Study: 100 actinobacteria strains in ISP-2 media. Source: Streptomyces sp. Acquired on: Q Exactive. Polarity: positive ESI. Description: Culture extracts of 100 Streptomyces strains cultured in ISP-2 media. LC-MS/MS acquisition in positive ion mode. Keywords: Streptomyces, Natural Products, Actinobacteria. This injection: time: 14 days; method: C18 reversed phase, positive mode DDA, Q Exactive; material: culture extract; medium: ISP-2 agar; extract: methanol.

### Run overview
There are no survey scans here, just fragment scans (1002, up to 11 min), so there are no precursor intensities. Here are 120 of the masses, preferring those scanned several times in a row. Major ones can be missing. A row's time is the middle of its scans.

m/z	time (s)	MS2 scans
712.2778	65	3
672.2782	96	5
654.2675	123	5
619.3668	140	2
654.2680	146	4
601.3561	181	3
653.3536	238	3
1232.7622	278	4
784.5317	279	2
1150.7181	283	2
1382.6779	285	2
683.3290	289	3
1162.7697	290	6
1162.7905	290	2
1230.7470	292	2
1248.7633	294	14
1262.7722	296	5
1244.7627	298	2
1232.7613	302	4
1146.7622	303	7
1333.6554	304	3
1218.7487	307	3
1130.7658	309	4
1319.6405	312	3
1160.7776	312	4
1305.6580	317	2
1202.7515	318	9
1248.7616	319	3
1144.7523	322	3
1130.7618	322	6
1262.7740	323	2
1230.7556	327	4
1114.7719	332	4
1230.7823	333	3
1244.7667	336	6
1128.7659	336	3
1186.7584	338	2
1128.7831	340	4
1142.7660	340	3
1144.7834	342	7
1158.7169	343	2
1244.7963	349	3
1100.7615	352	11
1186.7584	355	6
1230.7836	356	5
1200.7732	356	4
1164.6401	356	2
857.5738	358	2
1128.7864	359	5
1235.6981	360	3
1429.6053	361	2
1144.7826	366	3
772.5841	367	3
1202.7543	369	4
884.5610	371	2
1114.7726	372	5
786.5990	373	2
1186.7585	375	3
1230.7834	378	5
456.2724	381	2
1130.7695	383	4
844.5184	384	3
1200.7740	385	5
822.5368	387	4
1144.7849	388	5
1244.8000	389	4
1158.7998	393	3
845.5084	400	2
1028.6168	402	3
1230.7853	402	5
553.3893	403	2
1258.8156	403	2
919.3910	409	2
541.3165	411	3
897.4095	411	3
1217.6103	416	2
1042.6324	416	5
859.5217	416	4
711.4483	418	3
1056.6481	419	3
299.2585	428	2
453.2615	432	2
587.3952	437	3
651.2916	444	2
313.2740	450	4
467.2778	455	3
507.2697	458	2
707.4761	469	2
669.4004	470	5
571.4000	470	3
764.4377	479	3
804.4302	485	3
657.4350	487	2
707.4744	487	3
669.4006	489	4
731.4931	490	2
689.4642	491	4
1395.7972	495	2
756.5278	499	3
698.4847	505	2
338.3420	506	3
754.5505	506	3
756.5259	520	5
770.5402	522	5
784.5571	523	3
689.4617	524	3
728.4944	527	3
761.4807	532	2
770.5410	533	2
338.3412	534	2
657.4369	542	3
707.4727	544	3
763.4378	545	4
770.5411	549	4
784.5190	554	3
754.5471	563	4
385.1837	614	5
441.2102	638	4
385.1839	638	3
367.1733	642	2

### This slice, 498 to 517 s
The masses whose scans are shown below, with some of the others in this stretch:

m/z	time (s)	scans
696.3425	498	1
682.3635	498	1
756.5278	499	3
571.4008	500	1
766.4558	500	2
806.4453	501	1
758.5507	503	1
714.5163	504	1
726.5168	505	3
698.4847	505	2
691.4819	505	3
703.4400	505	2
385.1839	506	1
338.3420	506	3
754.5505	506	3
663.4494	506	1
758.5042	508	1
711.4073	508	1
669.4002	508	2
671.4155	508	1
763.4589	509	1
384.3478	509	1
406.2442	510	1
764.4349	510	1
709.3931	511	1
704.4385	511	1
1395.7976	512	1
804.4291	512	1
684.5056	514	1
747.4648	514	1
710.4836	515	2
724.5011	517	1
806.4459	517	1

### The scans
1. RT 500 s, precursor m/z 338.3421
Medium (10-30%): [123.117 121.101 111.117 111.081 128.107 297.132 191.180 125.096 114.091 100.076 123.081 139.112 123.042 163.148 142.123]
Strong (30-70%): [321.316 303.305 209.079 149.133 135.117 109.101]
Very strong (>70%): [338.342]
Tentatively the lipid FA 22:1 amide (C22H43NO, [M+H]+). (p = 0.59).
Peaks:
  100.076 C5H10NO+
  109.101 C8H13+
  111.081 C7H11O+
  111.117 C8H15+
  114.091 C6H12NO+
  121.101 C9H13+
  123.081 C8H11O+
  123.117 C9H15+
  125.096 C8H13O+
  128.107 C7H14NO+
  135.117 C10H15+
  139.112 C9H15O+ loss of C13H29N
  142.123 C8H16NO+ loss of C14H28
  149.133 C11H17+
  163.148 C12H19+
  303.305 C22H39+ loss of H2O + NH3
  321.316 C22H41O+ loss of NH3
  338.342 precursor

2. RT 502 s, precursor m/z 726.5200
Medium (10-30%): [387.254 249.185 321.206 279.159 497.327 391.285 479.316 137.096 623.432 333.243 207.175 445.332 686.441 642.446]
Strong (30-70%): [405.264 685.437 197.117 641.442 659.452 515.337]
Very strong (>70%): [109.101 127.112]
Fragments with one fitting formula: 137.096 C9H13O+, 127.112 C8H15O+, 109.101 C8H13+.

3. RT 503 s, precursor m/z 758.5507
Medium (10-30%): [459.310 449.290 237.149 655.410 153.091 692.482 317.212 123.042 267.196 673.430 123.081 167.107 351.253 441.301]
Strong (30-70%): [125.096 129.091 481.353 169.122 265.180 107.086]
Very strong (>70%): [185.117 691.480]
Fragments with one fitting formula: 125.096 C8H13O+, 123.081 C8H11O+, 107.086 C8H11+.

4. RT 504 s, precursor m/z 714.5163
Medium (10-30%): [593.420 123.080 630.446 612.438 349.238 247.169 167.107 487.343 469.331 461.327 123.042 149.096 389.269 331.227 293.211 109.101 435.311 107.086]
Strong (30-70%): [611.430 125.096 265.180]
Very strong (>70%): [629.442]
Likely formula C39H68O10 ([M+NH4]+, ion C39H72NO10+). (p = 0.92).
Peaks:
  107.086 C8H11+
  109.101 C8H13+
  123.080 C8H11O+
  125.096 C8H13O+
  149.096 C10H13O+
  167.107 C10H15O2+
  247.169 C16H23O2+
  265.180 C16H25O3+
  293.211 C18H29O3+
  331.227 C21H31O3+
  349.238 C21H33O4+
  389.269 C24H37O4+
  435.311 C26H43O5+
  611.430 C38H59O6+
  612.438 C38H60O6+•
  629.442 C38H61O7+

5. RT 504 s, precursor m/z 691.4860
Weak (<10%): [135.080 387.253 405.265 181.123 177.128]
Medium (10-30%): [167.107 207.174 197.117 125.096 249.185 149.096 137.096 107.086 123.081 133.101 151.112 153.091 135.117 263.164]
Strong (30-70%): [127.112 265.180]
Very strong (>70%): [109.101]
Fragments with one fitting formula: 151.112 C10H15O+, 149.096 C10H13O+, 135.117 C10H15+, 133.101 C10H13+, 127.112 C8H15O+, 125.096 C8H13O+, 109.101 C8H13+, 107.086 C8H11+.

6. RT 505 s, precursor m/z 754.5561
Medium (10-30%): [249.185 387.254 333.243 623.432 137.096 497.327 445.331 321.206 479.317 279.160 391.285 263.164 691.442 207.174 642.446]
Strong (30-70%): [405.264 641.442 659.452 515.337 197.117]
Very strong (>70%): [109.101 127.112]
Fragments with one fitting formula: 127.112 C8H15O+, 109.101 C8H13+.

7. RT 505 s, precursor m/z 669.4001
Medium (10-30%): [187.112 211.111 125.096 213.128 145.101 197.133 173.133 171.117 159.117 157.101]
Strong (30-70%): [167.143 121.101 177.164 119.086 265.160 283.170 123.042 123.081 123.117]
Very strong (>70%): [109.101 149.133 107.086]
Best ion formula, uncertain: C39H57O9+. (p = 0.72).
Peaks:
  107.086 C8H11+
  109.101 C8H13+
  119.086 C9H11+
  121.101 C9H13+
  123.081 C8H11O+
  123.117 C9H15+
  125.096 C8H13O+
  145.101 C11H13+
  149.133 C11H17+
  157.101 C12H13+
  159.117 C12H15+
  167.143 C11H19O+
  171.117 C13H15+
  173.133 C13H17+
  177.164 C13H21+
  187.112 C13H15O+
  197.133 C15H17+
  211.111 C15H15O+
  213.128 C15H17O+
  265.160 C19H21O+
  283.170 C19H23O2+

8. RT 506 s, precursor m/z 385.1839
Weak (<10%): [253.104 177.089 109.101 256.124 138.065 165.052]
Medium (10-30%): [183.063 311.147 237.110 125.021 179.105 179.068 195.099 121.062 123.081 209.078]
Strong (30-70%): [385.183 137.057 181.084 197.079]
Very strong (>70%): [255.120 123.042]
Best ion formula, uncertain: C17H30NaO8+. (p = 0.60).
Peaks:
  109.101 C8H13+
  121.062 C6H10NaO+
  123.042 C5H8NaO2+
  123.081 C8H11O+
  125.021 C4H6NaO3+
  137.057 C6H10NaO2+
  165.052 C7H10NaO3+
  177.089 C9H14NaO2+
  179.068 C8H12NaO3+
  179.105 C9H16NaO2+
  181.084 C8H14NaO3+
  183.063 C7H12NaO4+
  195.099 C9H16NaO3+ loss of C8H14O5
  197.079 C8H14NaO4+ loss of C9H16O4
  209.078 C9H14NaO4+ loss of C8H16O4
  237.110 C11H18NaO4+ loss of C6H12O4
  253.104 C11H18NaO5+ loss of C6H12O3
  255.120 C11H20NaO5+ loss of C6H10O3
  311.147 C14H24NaO6+ loss of C3H6O2
  385.183 precursor

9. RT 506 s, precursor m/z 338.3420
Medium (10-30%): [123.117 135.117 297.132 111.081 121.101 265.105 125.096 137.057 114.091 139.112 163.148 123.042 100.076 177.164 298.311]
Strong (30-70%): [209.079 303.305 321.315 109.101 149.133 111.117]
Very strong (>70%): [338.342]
Tentatively the lipid FA 22:1 amide (C22H43NO, [M+H]+). (p = 0.58).
Peaks:
  100.076 C5H10NO+
  109.101 C8H13+
  111.081 C7H11O+
  111.117 C8H15+
  114.091 C6H12NO+
  121.101 C9H13+
  123.117 C9H15+
  125.096 C8H13O+
  135.117 C10H15+
  139.112 C9H15O+ loss of C13H29N
  149.133 C11H17+
  163.148 C12H19+
  177.164 C13H21+
  298.311 C19H40NO+ loss of C3H4
  303.305 C22H39+ loss of H2O + NH3
  321.315 C22H41O+ loss of NH3
  338.342 precursor

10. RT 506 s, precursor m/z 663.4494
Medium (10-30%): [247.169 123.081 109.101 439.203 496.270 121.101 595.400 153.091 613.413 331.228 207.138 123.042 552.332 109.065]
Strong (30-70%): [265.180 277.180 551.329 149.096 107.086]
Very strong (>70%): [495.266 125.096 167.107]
[M+H]+ of C42H63O4P; a weak lead is Tris(2,4-di-tert-butylphenyl)phosphate, CC(C)(C)c1ccc(OP(=O)(Oc2ccc(C(C)(C)C)cc2C(C)(C)C)Oc2ccc(C(C)(C)C)cc2C(C)(C)C)c(C(C)(C)C)c1 or something close to it. This scan alone may not settle the call. (p = 0.54).
Ranked candidates for C42H63O4P [M+H]+:
  Tris(2,4-di-tert-butylphenyl)phosphate, CC(C)(C)c1ccc(OP(=O)(Oc2ccc(C(C)(C)C)cc2C(C)(C)C)Oc2ccc(C(C)(C)C)cc2C(C)(C)C)c(C(C)(C)C)c1 (0.41)
  something else (0.59)
Peaks:
  107.086 C8H11+
  109.065 C7H9O+
  109.101 C8H13+
  121.101 C9H13+
  123.081 C8H11O+
  125.096 C8H13O+
  149.096 C10H13O+
  439.203 C26H32O4P+
  495.266 C30H40O4P+ loss of C12H24
  551.329 C34H48O4P+ loss of C8H16

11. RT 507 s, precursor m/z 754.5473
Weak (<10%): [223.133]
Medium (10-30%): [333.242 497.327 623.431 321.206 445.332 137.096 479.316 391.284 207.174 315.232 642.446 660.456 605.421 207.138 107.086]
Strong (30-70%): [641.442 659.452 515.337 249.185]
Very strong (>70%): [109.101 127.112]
Likely formula C42H72O10 ([M+NH4]+, ion C42H76NO10+). (p = 0.98).
Peaks:
  107.086 C8H11+
  109.101 C8H13+
  127.112 C8H15O+
  137.096 C9H13O+
  207.138 C13H19O2+
  207.174 C14H23O+
  223.133 C13H19O3+
  249.185 C16H25O2+
  315.232 C21H31O2+
  321.206 C19H29O4+
  333.242 C21H33O3+
  391.284 C24H39O4+
  445.332 C28H45O4+
  623.431 C39H59O6+
  641.442 C39H61O7+
  659.452 C39H63O8+

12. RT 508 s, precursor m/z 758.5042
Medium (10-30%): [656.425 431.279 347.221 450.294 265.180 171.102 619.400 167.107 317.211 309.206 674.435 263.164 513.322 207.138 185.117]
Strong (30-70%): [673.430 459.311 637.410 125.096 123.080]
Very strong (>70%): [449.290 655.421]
Likely formula C40H68O12 ([M+NH4]+, ion C40H72NO12+). (p = 0.75).
Peaks:
  123.080 C8H11O+
  125.096 C8H13O+
  167.107 C10H15O2+
  171.102 C9H15O3+
  185.117 C10H17O3+
  207.138 C13H19O2+
  263.164 C16H23O3+
  265.180 C16H25O3+
  309.206 C18H29O4+
  317.211 C20H29O3+
  347.221 C21H31O4+
  449.290 C26H41O6+
  655.421 C39H59O8+
  673.430 C39H61O9+

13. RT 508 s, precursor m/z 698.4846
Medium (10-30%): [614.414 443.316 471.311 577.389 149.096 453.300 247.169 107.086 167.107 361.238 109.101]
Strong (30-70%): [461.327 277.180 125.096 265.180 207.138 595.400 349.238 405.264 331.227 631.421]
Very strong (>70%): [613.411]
Likely formula C38H64O10 ([M+NH4]+, ion C38H68NO10+). (p = 0.98).
Peaks:
  107.086 C8H11+
  109.101 C8H13+
  125.096 C8H13O+
  149.096 C10H13O+
  167.107 C10H15O2+
  207.138 C13H19O2+
  247.169 C16H23O2+
  265.180 C16H25O3+
  277.180 C17H25O3+
  331.227 C21H31O3+
  349.238 C21H33O4+
  361.238 C22H33O4+
  405.264 C24H37O5+
  461.327 C28H45O5+
  595.400 C37H55O6+
  613.411 C37H57O7+
  631.421 C37H59O8+

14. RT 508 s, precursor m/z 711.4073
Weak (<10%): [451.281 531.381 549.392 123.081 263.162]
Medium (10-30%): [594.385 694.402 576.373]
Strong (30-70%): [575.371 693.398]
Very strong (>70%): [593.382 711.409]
Best ion formula, uncertain: C39H60NaO10+. (p = 0.60).
Peaks:
  451.281 C27H40NaO4+
  693.398 C39H58NaO9+ loss of H2O
  711.409 precursor

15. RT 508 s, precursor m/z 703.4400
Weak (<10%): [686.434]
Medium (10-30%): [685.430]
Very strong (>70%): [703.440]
Elutes with scan 13, and the two masses fit one molecule, C38H64O10, as [M+NH4]+ there and [M+Na]+ here. The ion is then C38H64NaO10+.
Peaks:
  685.430 C38H62NaO9+ loss of H2O
  703.440 precursor

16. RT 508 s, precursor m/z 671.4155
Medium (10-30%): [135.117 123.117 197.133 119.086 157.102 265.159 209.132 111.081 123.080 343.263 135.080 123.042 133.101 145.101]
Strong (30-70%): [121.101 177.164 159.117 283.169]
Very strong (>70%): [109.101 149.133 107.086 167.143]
Tentative formulas, best first: C39H59O9+ 0.67. If right, neutral C39H58O9, [M+H]+. Assuming C39H59O9+: peaks explained: 343.263 C23H35O2+, 283.169 C19H23O2+, 265.159 C19H21O+, 209.132 C16H17+, 197.133 C15H17+, 177.164 C13H21+, 167.143 C11H19O+, 159.117 C12H15+, 157.102 C12H13+, 149.133 C11H17+, 145.101 C11H13+, 135.117 C10H15+, 135.080 C9H11O+, 133.101 C10H13+, 123.117 C9H15+, 123.080 C8H11O+, 121.101 C9H13+, 119.086 C9H11+, 111.081 C7H11O+, 109.101 C8H13+, 107.086 C8H11+.

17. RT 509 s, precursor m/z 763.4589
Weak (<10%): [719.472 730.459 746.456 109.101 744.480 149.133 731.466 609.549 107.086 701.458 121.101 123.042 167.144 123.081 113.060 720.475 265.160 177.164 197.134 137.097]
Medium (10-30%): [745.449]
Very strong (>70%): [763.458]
Elutes with scan 12, and the two masses fit one molecule, C40H68O12, as [M+NH4]+ there and [M+Na]+ here. So this ion is probably C40H68NaO12+.
Peaks:
  107.086 C8H11+
  109.101 C8H13+
  113.060 C6H9O2+
  121.101 C9H13+
  123.042 C5H8NaO2+
  123.081 C8H11O+
  137.097 C9H13O+
  149.133 C11H17+
  167.144 C11H19O+
  177.164 C13H21+
  197.134 C15H17+
  265.160 C19H21O+
  701.458 C39H66NaO9+ loss of CH2O3
  719.472 C39H68NaO10+ loss of CO2
  745.449 C40H66NaO11+ loss of H2O
  746.456 C40H67NaO11+•
  763.458 precursor

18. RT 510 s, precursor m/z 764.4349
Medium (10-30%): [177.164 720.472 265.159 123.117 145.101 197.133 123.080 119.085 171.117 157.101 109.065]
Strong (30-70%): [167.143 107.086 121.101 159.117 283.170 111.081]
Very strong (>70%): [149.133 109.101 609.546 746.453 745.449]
Fragments with one fitting formula: 171.117 C13H15+, 159.117 C12H15+, 157.101 C12H13+, 149.133 C11H17+, 145.101 C11H13+, 123.117 C9H15+, 121.101 C9H13+, 119.085 C9H11+, 109.101 C8H13+, 107.086 C8H11+.

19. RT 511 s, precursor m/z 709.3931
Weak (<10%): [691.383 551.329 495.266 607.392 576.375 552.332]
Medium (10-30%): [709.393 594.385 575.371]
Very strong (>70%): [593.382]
Likely formula C39H58O10 ([M+Na]+, ion C39H58NaO10+). (p = 0.96)

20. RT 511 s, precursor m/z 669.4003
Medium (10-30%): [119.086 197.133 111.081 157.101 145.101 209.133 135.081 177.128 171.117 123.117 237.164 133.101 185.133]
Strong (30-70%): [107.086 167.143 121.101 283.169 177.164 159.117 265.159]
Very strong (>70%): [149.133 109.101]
Best ion formula, uncertain: C39H57O9+. (p = 0.72).
Peaks:
  107.086 C8H11+
  109.101 C8H13+
  111.081 C7H11O+
  119.086 C9H11+
  121.101 C9H13+
  123.117 C9H15+
  133.101 C10H13+
  135.081 C9H11O+
  145.101 C11H13+
  149.133 C11H17+
  157.101 C12H13+
  159.117 C12H15+
  167.143 C11H19O+
  171.117 C13H15+
  177.128 C12H17O+
  177.164 C13H21+
  185.133 C14H17+
  197.133 C15H17+
  209.133 C16H17+
  237.164 C18H21+
  265.159 C19H21O+
  283.169 C19H23O2+

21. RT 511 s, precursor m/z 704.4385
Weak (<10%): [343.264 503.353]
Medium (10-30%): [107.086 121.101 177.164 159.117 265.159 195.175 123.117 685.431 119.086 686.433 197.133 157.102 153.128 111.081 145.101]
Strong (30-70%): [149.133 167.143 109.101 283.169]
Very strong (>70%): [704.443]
Comes out with scan 19, and the two masses fit one molecule, C39H58O10, as [M+Na]+ there and [M+NH4]+ here. Going by this scan only: Fragments with one fitting formula: 159.117 C12H15+, 157.102 C12H13+, 149.133 C11H17+, 145.101 C11H13+, 123.117 C9H15+, 121.101 C9H13+, 119.086 C9H11+, 111.081 C7H11O+, 109.101 C8H13+, 107.086 C8H11+. Tentative formulas, best first: C39H62NO10+ 0.27.

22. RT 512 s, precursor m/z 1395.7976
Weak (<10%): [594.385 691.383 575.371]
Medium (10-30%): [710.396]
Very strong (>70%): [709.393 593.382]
Comes out with scan 19, and together they fit one molecule, C39H58O10, as [M+Na]+ there and [2M+Na]+ here. That would make the ion C78H116NaO20+.

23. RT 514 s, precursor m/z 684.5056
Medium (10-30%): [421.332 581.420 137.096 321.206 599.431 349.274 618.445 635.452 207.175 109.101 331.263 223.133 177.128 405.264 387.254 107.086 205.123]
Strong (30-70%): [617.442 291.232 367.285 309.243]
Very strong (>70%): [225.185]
Tentative formulas, best first: C38H70NO9+ 0.62. Assuming C38H70NO9+: assigned ions: 635.452 C37H63O8+, 617.442 C37H61O7+, 599.431 C37H59O6+, 581.420 C37H57O5+, 421.332 C26H45O4+, 367.285 C22H39O4+, 349.274 C22H37O3+, 331.263 C22H35O2+, 321.206 C19H29O4+, 309.243 C19H33O3+, 291.232 C19H31O2+, 225.185 C14H25O2+, 223.133 C13H19O3+, 207.175 C14H23O+, 205.123 C13H17O2+, 177.128 C12H17O+, 137.096 C9H13O+, 109.101 C8H13+, 107.086 C8H11+.

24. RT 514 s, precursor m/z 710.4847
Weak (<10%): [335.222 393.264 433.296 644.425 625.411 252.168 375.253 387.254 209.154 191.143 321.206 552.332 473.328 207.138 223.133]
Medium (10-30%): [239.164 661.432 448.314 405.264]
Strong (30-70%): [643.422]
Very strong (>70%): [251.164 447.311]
[M+NH4]+ of C39H64O10; a weak lead is COC1CC(CC2CCC(C)C(C(C)C(=O)O)O2)OC2(OC(C)(C3CCC(C)(C4OC(C5OC(=O)C(C)CC5C)CC4C)O3)CC2C)C1C or something close to it. (p = 0.51).
Ranked candidates for C39H64O10 [M+NH4]+:
  COC1CC(CC2CCC(C)C(C(C)C(=O)O)O2)OC2(OC(C)(C3CCC(C)(C4OC(C5OC(=O)C(C)CC5C)CC4C)O3)CC2C)C1C (0.27)
  something else (0.73)
Peaks:
  191.143 C13H19O+
  207.138 C13H19O2+
  209.154 C13H21O2+
  223.133 C13H19O3+
  239.164 C14H23O3+
  251.164 C15H23O3+
  321.206 C19H29O4+
  335.222 C20H31O4+
  375.253 C23H35O4+
  387.254 C24H35O4+
  393.264 C23H37O5+
  405.264 C24H37O5+
  433.296 C26H41O5+
  447.311 C27H43O5+
  473.328 C29H45O5+
  625.411 C38H57O7+
  643.422 C38H59O8+
  661.432 C38H61O9+

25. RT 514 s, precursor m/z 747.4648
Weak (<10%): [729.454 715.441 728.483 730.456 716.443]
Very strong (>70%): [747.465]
[M+Na]+ of C40H68O11; a weak lead is Nigericin, COC1CC(CC2CCC(C)C(C(C)C(=O)O)O2)OC2(OC(C)(C3CCC(C)(C4OC(C5OC(O)(CO)C(C)CC5C)CC4C)O3)CC2C)C1C or something close to it. (p = 0.65).
Ranked candidates for C40H68O11 [M+Na]+:
  Nigericin, COC1CC(CC2CCC(C)C(C(C)C(=O)O)O2)OC2(OC(C)(C3CCC(C)(C4OC(C5OC(O)(CO)C(C)CC5C)CC4C)O3)CC2C)C1C (0.26)
  Abierixin, COC1CC(CC(O)CCC(C)C=C(C)C(=O)O)OC2(OC(C)(C3CCC(C)(C4OC(C5OC(O)(CO)C(C)CC5C)CC4C)O3)CC2C)C1C (0.08)
  something else (0.66)
Peaks:
  715.441 C39H64NaO10+ loss of CH4O
  729.454 C40H66NaO10+ loss of H2O
  747.465 precursor

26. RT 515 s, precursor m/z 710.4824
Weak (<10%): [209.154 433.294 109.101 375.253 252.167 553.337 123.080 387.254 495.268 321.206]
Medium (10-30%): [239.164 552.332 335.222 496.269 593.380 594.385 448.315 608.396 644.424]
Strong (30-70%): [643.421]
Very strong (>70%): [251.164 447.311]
[M+NH4]+ of C39H64O10; a weak lead is COC1CC(CC2CCC(C)C(C(C)C(=O)O)O2)OC2(OC(C)(C3CCC(C)(C4OC(C5OC(=O)C(C)CC5C)CC4C)O3)CC2C)C1C or something close to it. (p = 0.51).
Ranked candidates for C39H64O10 [M+NH4]+:
  COC1CC(CC2CCC(C)C(C(C)C(=O)O)O2)OC2(OC(C)(C3CCC(C)(C4OC(C5OC(=O)C(C)CC5C)CC4C)O3)CC2C)C1C (0.26)
  something else (0.74)
Peaks:
  109.101 C8H13+
  123.080 C8H11O+
  209.154 C13H21O2+
  239.164 C14H23O3+
  251.164 C15H23O3+
  321.206 C19H29O4+
  335.222 C20H31O4+
  375.253 C23H35O4+
  387.254 C24H35O4+
  433.294 C26H41O5+
  447.311 C27H43O5+
  496.269 C26H40O9+•
  552.332 C30H48O9+•
  608.396 C37H54NO6+
  643.421 C38H59O8+

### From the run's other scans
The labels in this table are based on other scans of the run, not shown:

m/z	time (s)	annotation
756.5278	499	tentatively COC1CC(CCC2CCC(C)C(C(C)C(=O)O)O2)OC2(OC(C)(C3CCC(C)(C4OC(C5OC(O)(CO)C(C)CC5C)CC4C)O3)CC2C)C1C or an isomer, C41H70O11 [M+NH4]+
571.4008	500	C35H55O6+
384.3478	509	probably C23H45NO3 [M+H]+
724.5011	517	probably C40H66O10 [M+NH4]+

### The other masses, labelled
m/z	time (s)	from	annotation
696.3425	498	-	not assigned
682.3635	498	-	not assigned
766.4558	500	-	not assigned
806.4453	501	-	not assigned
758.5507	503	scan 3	not assigned
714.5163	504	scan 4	probably C39H68O10 [M+NH4]+
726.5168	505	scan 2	not assigned
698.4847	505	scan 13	probably C38H64O10 [M+NH4]+
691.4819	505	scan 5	not assigned
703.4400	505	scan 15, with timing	probably [M+Na]+ of the molecule that gives 698.4847 (C38H64O10)
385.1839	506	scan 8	tentatively C17H30NaO8+
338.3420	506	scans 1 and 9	tentatively FA 22:1 amide, C22H43NO [M+H]+, usually a lab contaminant
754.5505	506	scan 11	probably C42H72O10 [M+NH4]+
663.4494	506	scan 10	tentatively Tris(2,4-di-tert-butylphenyl)phosphate or an isomer, C42H63O4P [M+H]+, usually a lab contaminant
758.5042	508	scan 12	probably C40H68O12 [M+NH4]+
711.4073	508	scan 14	tentatively C39H60NaO10+
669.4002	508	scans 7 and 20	tentatively C39H57O9+
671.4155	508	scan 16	not assigned
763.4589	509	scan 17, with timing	probably [M+Na]+ of the molecule that gives 758.5042 (C40H68O12)
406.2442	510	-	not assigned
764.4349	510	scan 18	not assigned
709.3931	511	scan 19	probably C39H58O10 [M+Na]+
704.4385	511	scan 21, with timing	probably [M+NH4]+ of the molecule that gives 709.3931 (C39H58O10)
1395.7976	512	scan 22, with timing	probably [2M+Na]+ of the molecule that gives 709.3931 (C39H58O10)
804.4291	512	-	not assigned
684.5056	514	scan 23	not assigned
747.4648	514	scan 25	tentatively Nigericin or an isomer, C40H68O11 [M+Na]+
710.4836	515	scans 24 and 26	tentatively COC1CC(CC2CCC(C)C(C(C)C(=O)O)O2)OC2(OC(C)(C3CCC(C)(C4OC(C5OC(=O)C(C)CC5C)CC4C)O3)CC2C)C1C or an isomer, C39H64O10 [M+NH4]+
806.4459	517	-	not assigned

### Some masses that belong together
- At 505 s, 2 masses probably come from one molecule, C38H64O10: 698.4847 [M+NH4]+ and 703.4400 [M+Na]+.
- At 508 s, 2 masses probably come from one molecule, C40H68O12: 758.5042 [M+NH4]+ and 763.4589 [M+Na]+.
- At 511 s, 3 masses probably come from one molecule, C39H58O10: 709.3931 [M+Na]+, 704.4385 [M+NH4]+ and 1395.7976 [2M+Na]+.